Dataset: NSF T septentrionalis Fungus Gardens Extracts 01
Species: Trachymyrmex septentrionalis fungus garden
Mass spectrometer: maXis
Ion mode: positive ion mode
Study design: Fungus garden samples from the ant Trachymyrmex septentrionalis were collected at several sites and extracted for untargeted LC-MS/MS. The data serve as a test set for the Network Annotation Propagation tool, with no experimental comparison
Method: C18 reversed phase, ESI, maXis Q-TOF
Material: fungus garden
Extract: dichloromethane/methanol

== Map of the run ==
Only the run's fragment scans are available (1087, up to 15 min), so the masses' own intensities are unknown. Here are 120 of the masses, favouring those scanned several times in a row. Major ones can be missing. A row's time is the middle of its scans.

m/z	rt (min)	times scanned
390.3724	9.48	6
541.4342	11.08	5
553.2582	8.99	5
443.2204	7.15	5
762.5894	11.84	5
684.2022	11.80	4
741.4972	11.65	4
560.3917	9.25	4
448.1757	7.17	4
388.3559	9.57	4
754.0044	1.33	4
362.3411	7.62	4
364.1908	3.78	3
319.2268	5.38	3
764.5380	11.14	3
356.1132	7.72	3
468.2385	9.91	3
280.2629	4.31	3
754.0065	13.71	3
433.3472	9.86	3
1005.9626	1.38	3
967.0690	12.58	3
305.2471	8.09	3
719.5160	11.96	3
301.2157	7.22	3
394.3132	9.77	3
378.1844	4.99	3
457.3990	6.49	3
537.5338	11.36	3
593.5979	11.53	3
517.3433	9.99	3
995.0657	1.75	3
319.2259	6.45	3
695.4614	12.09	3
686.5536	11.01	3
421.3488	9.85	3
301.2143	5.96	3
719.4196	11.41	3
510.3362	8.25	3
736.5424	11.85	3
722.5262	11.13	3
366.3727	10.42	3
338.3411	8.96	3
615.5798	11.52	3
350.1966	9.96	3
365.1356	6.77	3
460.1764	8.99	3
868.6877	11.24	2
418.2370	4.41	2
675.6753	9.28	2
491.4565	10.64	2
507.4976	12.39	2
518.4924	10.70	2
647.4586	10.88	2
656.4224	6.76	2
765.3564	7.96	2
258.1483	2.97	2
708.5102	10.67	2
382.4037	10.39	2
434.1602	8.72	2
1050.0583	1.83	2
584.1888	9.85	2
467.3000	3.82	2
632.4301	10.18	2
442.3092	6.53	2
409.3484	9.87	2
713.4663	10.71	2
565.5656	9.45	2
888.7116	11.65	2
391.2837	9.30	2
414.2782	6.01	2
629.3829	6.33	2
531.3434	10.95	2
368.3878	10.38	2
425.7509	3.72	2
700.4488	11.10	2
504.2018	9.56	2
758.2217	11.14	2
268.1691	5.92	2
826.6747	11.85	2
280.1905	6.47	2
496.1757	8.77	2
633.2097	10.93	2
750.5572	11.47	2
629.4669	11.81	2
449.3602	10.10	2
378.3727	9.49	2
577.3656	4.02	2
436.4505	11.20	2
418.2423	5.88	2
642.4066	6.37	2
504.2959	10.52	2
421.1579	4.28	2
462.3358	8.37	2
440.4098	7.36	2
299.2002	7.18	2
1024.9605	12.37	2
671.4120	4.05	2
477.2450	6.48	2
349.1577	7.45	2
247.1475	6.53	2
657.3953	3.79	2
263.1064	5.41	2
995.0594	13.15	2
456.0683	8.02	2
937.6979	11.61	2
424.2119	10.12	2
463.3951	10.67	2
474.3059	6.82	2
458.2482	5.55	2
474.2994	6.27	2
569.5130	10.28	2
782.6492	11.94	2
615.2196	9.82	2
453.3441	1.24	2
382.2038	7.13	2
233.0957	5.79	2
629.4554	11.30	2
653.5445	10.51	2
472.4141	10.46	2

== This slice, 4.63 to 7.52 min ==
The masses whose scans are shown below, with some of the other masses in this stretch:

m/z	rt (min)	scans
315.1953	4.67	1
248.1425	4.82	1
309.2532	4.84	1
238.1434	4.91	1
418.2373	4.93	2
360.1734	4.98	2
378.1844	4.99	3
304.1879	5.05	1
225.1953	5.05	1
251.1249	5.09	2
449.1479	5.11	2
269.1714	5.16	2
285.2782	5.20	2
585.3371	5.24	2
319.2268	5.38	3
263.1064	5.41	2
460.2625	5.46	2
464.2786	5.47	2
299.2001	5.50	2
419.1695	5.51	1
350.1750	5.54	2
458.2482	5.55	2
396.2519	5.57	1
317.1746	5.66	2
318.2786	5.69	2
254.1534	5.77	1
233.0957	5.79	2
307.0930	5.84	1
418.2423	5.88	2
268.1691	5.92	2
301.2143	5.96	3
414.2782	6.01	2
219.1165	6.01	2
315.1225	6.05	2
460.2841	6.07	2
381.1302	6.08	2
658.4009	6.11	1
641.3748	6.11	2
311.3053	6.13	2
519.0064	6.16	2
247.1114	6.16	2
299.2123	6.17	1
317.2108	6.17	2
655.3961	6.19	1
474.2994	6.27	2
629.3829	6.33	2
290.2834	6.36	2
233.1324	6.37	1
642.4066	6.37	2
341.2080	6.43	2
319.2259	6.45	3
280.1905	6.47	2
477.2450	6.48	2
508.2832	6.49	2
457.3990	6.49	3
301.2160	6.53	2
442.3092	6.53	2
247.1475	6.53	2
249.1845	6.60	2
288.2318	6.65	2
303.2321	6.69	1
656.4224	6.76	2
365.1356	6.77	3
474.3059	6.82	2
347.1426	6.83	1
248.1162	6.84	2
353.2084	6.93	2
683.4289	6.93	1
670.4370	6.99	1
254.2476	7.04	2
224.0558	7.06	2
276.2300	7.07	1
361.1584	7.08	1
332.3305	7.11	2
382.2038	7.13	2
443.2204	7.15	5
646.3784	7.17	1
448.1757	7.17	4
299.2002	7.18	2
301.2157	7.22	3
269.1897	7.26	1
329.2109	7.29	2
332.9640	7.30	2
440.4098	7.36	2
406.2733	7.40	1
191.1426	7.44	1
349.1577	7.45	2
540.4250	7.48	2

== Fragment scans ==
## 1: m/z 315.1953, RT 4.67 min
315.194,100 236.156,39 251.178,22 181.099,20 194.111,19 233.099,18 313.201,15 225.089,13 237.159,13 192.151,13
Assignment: The ion is C20H27O3+.

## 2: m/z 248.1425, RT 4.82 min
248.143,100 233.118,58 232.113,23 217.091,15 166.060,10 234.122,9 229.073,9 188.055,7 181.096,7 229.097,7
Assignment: Tentative composition C18H18N+.

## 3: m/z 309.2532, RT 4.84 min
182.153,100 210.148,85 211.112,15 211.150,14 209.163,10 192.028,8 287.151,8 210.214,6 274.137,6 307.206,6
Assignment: C18H33N2O2+; most likely C18H32N2O2 as [M+H]+. No structure assigned. This scan alone may not settle the call.
Annotated peaks:
- m/z 210.148 C12H20NO2+ (C6H13N lost)
- m/z 182.153 C11H20NO+ (C7H13NO lost)

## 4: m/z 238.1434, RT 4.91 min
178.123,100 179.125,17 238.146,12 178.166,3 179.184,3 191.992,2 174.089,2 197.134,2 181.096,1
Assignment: C13H20NO3+; most likely C13H19NO3 as [M+H]+. No structure assigned. This scan alone may not settle the call.
Annotated peaks:
- m/z 238.146 C13H20NO3+ (precursor)
- m/z 178.123 C11H16NO+ (C2H4O2 lost)

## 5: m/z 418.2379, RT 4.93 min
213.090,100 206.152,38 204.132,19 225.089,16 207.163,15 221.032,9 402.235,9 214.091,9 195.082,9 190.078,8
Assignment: Tentative composition C27H32NO3+. This scan alone may not settle the call.
Annotated peaks:
- m/z 213.090 C14H13O2+

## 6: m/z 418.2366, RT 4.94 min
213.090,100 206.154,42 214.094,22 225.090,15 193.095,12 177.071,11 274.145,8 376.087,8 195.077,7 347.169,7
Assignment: Tentative composition C27H32NO3+.
Chance of each structure for C27H31NO3 [M+H]+:
- COc1ccccc1C(CC(=O)NCCc1ccccc1)c1ccc(OC(C)C)cc1 0.13
- Asocainol, COc1ccc2c(c1)-c1c(ccc(OC)c1O)CC(CCc1ccccc1)N(C)CC2 0.03
- other 0.84
Annotated peaks:
- m/z 225.090 C15H13O2+ (C12H19NO lost)
- m/z 213.090 C14H13O2+
- m/z 206.154 C13H20NO+

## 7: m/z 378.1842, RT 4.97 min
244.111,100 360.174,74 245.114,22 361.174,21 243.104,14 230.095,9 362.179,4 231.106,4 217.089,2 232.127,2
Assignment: C27H24NO+; most likely C27H23NO as [M+H]+. No structure assigned.
Annotated peaks:
- m/z 360.174 C27H22N+ (H2O lost)
- m/z 244.111 C18H14N+ (C9H10O lost)
- m/z 243.104 C18H13N+•
- m/z 230.095 C17H12N+ (C10H12O lost)

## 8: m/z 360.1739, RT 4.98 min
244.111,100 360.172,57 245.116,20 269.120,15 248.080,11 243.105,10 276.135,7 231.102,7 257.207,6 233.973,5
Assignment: Elutes with scan 7, and together they fit one molecule, C27H23NO, as [M+H]+ there and [M+H-H2O]+ here. The ion is then C27H22N+.
Annotated peaks:
- m/z 360.172 C27H22N+ (precursor)
- m/z 269.120 C20H15N+•
- m/z 244.111 C18H14N+ (C9H8 lost)
- m/z 243.105 C18H13N+•

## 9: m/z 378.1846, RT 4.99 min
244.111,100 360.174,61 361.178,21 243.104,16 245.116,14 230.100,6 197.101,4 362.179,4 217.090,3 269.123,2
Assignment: C27H24NO+; most likely C27H23NO as [M+H]+. No structure assigned.
Annotated peaks:
- m/z 360.174 C27H22N+ (H2O lost)
- m/z 244.111 C18H14N+ (C9H10O lost)
- m/z 243.104 C18H13N+•

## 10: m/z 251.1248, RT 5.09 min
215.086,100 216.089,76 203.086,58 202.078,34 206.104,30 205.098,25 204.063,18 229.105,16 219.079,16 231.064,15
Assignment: Neutral losses: H2O + NH3 to 216.089, CH3NO to 206.104.

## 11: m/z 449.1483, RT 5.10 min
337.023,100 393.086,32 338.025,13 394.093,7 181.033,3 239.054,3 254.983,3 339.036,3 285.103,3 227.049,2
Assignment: Neutral losses: C4H8 to 393.086. Ranked ion formulas (unconfirmed): C20H25N4O6S+ 0.23.

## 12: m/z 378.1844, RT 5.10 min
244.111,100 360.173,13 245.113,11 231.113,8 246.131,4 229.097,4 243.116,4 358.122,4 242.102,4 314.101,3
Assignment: Tentative composition C27H24NO+. This scan alone may not settle the call.
Annotated peaks:
- m/z 360.173 C27H22N+ (H2O lost)
- m/z 244.111 C18H14N+ (C9H10O lost)
- m/z 243.116 C19H15+ (C8H9NO lost)

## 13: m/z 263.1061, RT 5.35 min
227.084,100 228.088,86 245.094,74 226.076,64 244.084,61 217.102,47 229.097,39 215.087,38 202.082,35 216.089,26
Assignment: Tentative composition C18H15O2+. This spectrum alone may not be enough to confirm it.

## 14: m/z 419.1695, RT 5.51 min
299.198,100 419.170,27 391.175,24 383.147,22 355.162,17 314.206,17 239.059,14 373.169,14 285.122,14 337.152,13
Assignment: Neutral losses: CO to 391.175, 2 H2O to 383.147.

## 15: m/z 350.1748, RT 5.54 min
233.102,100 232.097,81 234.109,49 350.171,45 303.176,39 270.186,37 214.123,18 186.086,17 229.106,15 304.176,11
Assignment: Tentative composition C22H24NO3+.

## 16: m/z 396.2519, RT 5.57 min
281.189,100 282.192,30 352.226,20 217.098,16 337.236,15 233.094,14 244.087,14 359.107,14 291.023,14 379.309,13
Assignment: Tentative composition C25H34NO3+. Some main peaks are unassigned, so the spectrum may be mixed.

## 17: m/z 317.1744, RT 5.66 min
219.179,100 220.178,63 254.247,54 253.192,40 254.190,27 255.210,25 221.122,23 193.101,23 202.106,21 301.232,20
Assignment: Tentative composition C19H25O4+. This spectrum alone may not be enough to confirm it. Some main peaks are unassigned, so the spectrum may be mixed.

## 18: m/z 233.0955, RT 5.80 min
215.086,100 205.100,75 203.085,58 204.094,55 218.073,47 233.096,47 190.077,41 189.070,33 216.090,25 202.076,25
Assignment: C17H13O+; most likely C17H12O as [M+H]+. No structure assigned.
Annotated peaks:
- m/z 233.096 C17H13O+ (precursor)
- m/z 218.073 C16H10O+•
- m/z 215.086 C17H11+ (H2O lost)
- m/z 205.100 C16H13+ (CO lost)
- m/z 204.094 C16H12+•
- m/z 203.085 C16H11+ (CH2O lost)
- m/z 190.077 C15H10+•
- m/z 189.070 C15H9+ (C2H4O lost)

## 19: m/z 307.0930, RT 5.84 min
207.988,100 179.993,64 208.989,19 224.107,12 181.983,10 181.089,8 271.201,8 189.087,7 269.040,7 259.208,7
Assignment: Ranked ion formulas (unconfirmed): C14H15N2O6+ 0.17; C15H19N2OS2+ 0.11.

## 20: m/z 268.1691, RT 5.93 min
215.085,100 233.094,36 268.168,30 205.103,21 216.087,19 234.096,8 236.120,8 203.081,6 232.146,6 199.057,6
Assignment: Tentative composition C18H22NO+. This spectrum alone may not be enough to confirm it. Some main peaks are unassigned, so the spectrum may be mixed.

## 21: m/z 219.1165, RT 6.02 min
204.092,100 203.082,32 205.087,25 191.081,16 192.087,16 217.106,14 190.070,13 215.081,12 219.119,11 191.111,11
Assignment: Tentative composition C17H15+. This spectrum alone may not be enough to confirm it. Some main peaks are unassigned, so the spectrum may be mixed.

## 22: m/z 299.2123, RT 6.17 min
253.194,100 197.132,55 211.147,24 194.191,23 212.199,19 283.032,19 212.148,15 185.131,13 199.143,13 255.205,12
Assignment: Ranked ion formulas (unconfirmed): C19H27N2O+ 0.25.

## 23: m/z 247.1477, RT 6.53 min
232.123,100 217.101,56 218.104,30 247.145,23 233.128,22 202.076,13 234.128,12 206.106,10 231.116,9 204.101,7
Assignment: Tentative composition C19H19+.
Annotated peaks:
- m/z 247.145 C19H19+ (precursor)
- m/z 232.123 C18H16+•
- m/z 231.116 C18H15+ (CH4 lost)
- m/z 217.101 C17H13+ (C2H6 lost)

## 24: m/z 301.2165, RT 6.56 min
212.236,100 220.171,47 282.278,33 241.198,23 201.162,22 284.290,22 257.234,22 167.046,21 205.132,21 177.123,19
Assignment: Tentative composition C20H29O2+. This scan alone may not settle the call. Some main peaks are unassigned, so the spectrum may be mixed.

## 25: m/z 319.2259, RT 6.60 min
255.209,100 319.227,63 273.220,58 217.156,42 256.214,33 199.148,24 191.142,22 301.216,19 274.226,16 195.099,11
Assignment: The ion is C20H31O3+. This scan alone may not settle the call.

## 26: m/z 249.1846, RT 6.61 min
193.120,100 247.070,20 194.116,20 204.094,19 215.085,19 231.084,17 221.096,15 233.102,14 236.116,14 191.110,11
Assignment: The ion is C16H25O2+. This scan alone may not settle the call. Some main peaks are unassigned, so the spectrum may be mixed.

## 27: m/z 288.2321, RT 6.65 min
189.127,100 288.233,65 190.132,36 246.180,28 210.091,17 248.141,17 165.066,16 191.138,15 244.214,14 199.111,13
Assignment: Tentative composition C19H30NO+.

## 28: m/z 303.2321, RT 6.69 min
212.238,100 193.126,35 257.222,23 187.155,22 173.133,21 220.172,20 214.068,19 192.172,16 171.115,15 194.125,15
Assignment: Tentative composition C20H31O2+. Some main peaks are unassigned, so the spectrum may be mixed.

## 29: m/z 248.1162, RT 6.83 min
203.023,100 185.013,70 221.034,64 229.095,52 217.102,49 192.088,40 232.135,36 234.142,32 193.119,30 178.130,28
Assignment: Tentative composition C10H19ClN3O2+. This scan alone may not settle the call. Some main peaks are unassigned, so the spectrum may be mixed.

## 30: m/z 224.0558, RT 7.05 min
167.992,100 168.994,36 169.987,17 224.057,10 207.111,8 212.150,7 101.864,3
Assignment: The ion is C11H14NS2+. This scan alone may not settle the call. Some main peaks are unassigned, so the spectrum may be mixed.

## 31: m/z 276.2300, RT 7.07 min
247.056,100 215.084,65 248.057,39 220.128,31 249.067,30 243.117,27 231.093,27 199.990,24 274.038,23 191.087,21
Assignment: The ion is C16H31NNaO+. Another ion of the same compound would help confirm this.

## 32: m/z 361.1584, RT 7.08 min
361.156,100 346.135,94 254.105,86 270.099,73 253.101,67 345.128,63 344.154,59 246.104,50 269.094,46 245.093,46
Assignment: Ranked ion formulas (unconfirmed): C19H25N2O3S+ 0.17.

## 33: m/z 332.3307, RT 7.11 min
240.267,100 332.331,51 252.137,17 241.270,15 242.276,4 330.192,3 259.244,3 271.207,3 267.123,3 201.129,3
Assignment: The ion is C23H42N+. This scan alone may not settle the call.

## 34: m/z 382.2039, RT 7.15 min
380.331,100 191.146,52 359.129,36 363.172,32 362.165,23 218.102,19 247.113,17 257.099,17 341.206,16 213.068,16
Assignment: Tentative composition C20H32NO4S+. This scan alone may not settle the call. Some main peaks are unassigned, so the spectrum may be mixed.

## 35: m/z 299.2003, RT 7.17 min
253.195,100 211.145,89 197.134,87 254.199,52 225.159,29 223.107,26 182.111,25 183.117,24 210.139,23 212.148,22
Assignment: The ion is C20H27O2+. This scan alone may not settle the call. Some main peaks are unassigned, so the spectrum may be mixed.

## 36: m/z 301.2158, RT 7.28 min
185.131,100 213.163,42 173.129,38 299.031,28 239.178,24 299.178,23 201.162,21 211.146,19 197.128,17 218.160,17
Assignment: Tentative composition C20H29O2+. Some main peaks are unassigned, so the spectrum may be mixed.

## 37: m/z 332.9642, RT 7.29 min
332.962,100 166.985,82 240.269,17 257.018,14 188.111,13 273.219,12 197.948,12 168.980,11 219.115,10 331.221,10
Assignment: Reads as inorganic or metal-containing ion. This scan alone may not settle the call.

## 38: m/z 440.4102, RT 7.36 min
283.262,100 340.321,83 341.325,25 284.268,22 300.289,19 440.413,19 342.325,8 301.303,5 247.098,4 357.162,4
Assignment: The ion is C27H54NO3+. This scan alone may not settle the call.
Annotated peaks:
- m/z 440.413 C27H54NO3+ (precursor)
- m/z 340.321 C21H42NO2+ (C6H12O lost)
- m/z 300.289 C18H38NO2+ (C9H16O lost)
- m/z 283.262 C18H35O2+ (C9H19NO lost)

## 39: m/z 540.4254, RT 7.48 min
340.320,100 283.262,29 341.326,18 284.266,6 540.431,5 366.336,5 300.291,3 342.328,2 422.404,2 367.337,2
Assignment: C31H58NO6+; most likely C31H57NO6 as [M+H]+. No structure assigned. Class: Fatty Acyls.
Chance of each structure for C31H57NO6 [M+H]+:
- CCCCCCCCCCCCCCCC(=O)OCCN1C(C)(C)CC(OC(=O)CCC(=O)O)CC1(C)C (in silico) 0.23
- other 0.77
Annotated peaks:
- m/z 540.431 C31H58NO6+ (precursor)
- m/z 366.336 C23H44NO2+ (C8H14O4 lost)
- m/z 340.320 C21H42NO2+
- m/z 283.262 C18H35O2+

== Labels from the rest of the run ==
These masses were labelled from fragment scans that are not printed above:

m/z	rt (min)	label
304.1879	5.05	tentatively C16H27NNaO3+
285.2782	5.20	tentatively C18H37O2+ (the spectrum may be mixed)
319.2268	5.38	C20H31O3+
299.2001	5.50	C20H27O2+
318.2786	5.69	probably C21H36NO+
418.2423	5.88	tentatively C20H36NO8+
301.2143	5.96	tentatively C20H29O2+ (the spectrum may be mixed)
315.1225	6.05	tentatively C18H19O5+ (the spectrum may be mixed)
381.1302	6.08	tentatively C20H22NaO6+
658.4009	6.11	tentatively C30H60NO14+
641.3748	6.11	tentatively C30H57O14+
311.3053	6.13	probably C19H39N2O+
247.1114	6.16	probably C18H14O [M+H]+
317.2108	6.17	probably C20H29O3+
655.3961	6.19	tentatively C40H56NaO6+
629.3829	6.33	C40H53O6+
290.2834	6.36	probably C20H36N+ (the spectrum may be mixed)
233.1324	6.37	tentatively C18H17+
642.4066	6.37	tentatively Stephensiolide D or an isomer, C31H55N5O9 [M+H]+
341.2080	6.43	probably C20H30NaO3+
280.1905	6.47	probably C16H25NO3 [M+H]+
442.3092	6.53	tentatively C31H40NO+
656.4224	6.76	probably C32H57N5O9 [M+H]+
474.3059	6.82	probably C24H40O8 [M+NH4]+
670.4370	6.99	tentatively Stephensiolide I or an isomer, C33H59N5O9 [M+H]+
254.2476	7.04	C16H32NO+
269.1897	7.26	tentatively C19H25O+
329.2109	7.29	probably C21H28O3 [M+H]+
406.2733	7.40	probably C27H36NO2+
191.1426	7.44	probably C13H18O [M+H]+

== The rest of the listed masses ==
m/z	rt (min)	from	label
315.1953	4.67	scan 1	probably C20H27O3+
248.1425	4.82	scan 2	tentatively C18H18N+
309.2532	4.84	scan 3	probably C18H32N2O2 [M+H]+
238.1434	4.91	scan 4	probably C13H19NO3 [M+H]+
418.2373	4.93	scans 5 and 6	tentatively C27H32NO3+
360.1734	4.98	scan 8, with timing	probably [M+H-H2O]+ of the molecule that gives 378.1844 (C27H23NO)
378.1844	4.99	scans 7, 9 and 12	probably C27H23NO [M+H]+
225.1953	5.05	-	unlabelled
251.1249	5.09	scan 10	unlabelled
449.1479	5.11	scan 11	unlabelled
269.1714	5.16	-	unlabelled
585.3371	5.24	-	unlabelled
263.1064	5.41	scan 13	tentatively C18H15O2+
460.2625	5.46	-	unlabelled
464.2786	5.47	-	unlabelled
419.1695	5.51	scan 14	unlabelled
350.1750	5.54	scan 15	tentatively C22H24NO3+
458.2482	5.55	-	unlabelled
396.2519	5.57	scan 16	tentatively C25H34NO3+ (the spectrum may be mixed)
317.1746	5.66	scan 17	tentatively C19H25O4+ (the spectrum may be mixed)
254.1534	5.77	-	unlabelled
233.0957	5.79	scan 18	probably C17H12O [M+H]+
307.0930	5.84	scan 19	unlabelled
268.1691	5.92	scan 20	tentatively C18H22NO+ (the spectrum may be mixed)
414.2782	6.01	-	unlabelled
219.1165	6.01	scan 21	tentatively C17H15+ (the spectrum may be mixed)
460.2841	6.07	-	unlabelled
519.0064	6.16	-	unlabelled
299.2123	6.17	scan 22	unlabelled
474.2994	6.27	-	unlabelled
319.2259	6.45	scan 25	probably C20H31O3+
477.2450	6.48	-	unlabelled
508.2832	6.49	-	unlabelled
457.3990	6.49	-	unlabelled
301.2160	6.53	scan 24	tentatively C20H29O2+ (the spectrum may be mixed)
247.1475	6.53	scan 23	tentatively C19H19+
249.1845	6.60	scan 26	probably C16H25O2+ (the spectrum may be mixed)
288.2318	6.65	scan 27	tentatively C19H30NO+
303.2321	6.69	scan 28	tentatively C20H31O2+ (the spectrum may be mixed)
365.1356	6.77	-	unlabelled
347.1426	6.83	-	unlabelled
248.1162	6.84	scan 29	tentatively C10H19ClN3O2+ (the spectrum may be mixed)
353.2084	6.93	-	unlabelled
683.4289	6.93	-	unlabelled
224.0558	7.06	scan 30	probably C11H14NS2+ (the spectrum may be mixed)
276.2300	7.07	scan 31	probably C16H31NNaO+
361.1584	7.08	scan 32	unlabelled
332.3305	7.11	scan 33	probably C23H42N+
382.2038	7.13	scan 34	tentatively C20H32NO4S+ (the spectrum may be mixed)
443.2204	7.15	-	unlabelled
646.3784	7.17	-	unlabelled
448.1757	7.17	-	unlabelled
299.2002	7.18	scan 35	probably C20H27O2+ (the spectrum may be mixed)
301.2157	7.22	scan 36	tentatively C20H29O2+ (the spectrum may be mixed)
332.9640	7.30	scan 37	probably an inorganic or metal-containing ion
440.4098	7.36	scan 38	probably C27H54NO3+
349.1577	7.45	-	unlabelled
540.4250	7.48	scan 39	probably C31H57NO6 [M+H]+

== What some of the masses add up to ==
- At 4.99 min, 2 masses probably come from one molecule, C27H23NO: 378.1844 [M+H]+ and 360.1734 [M+H-H2O]+.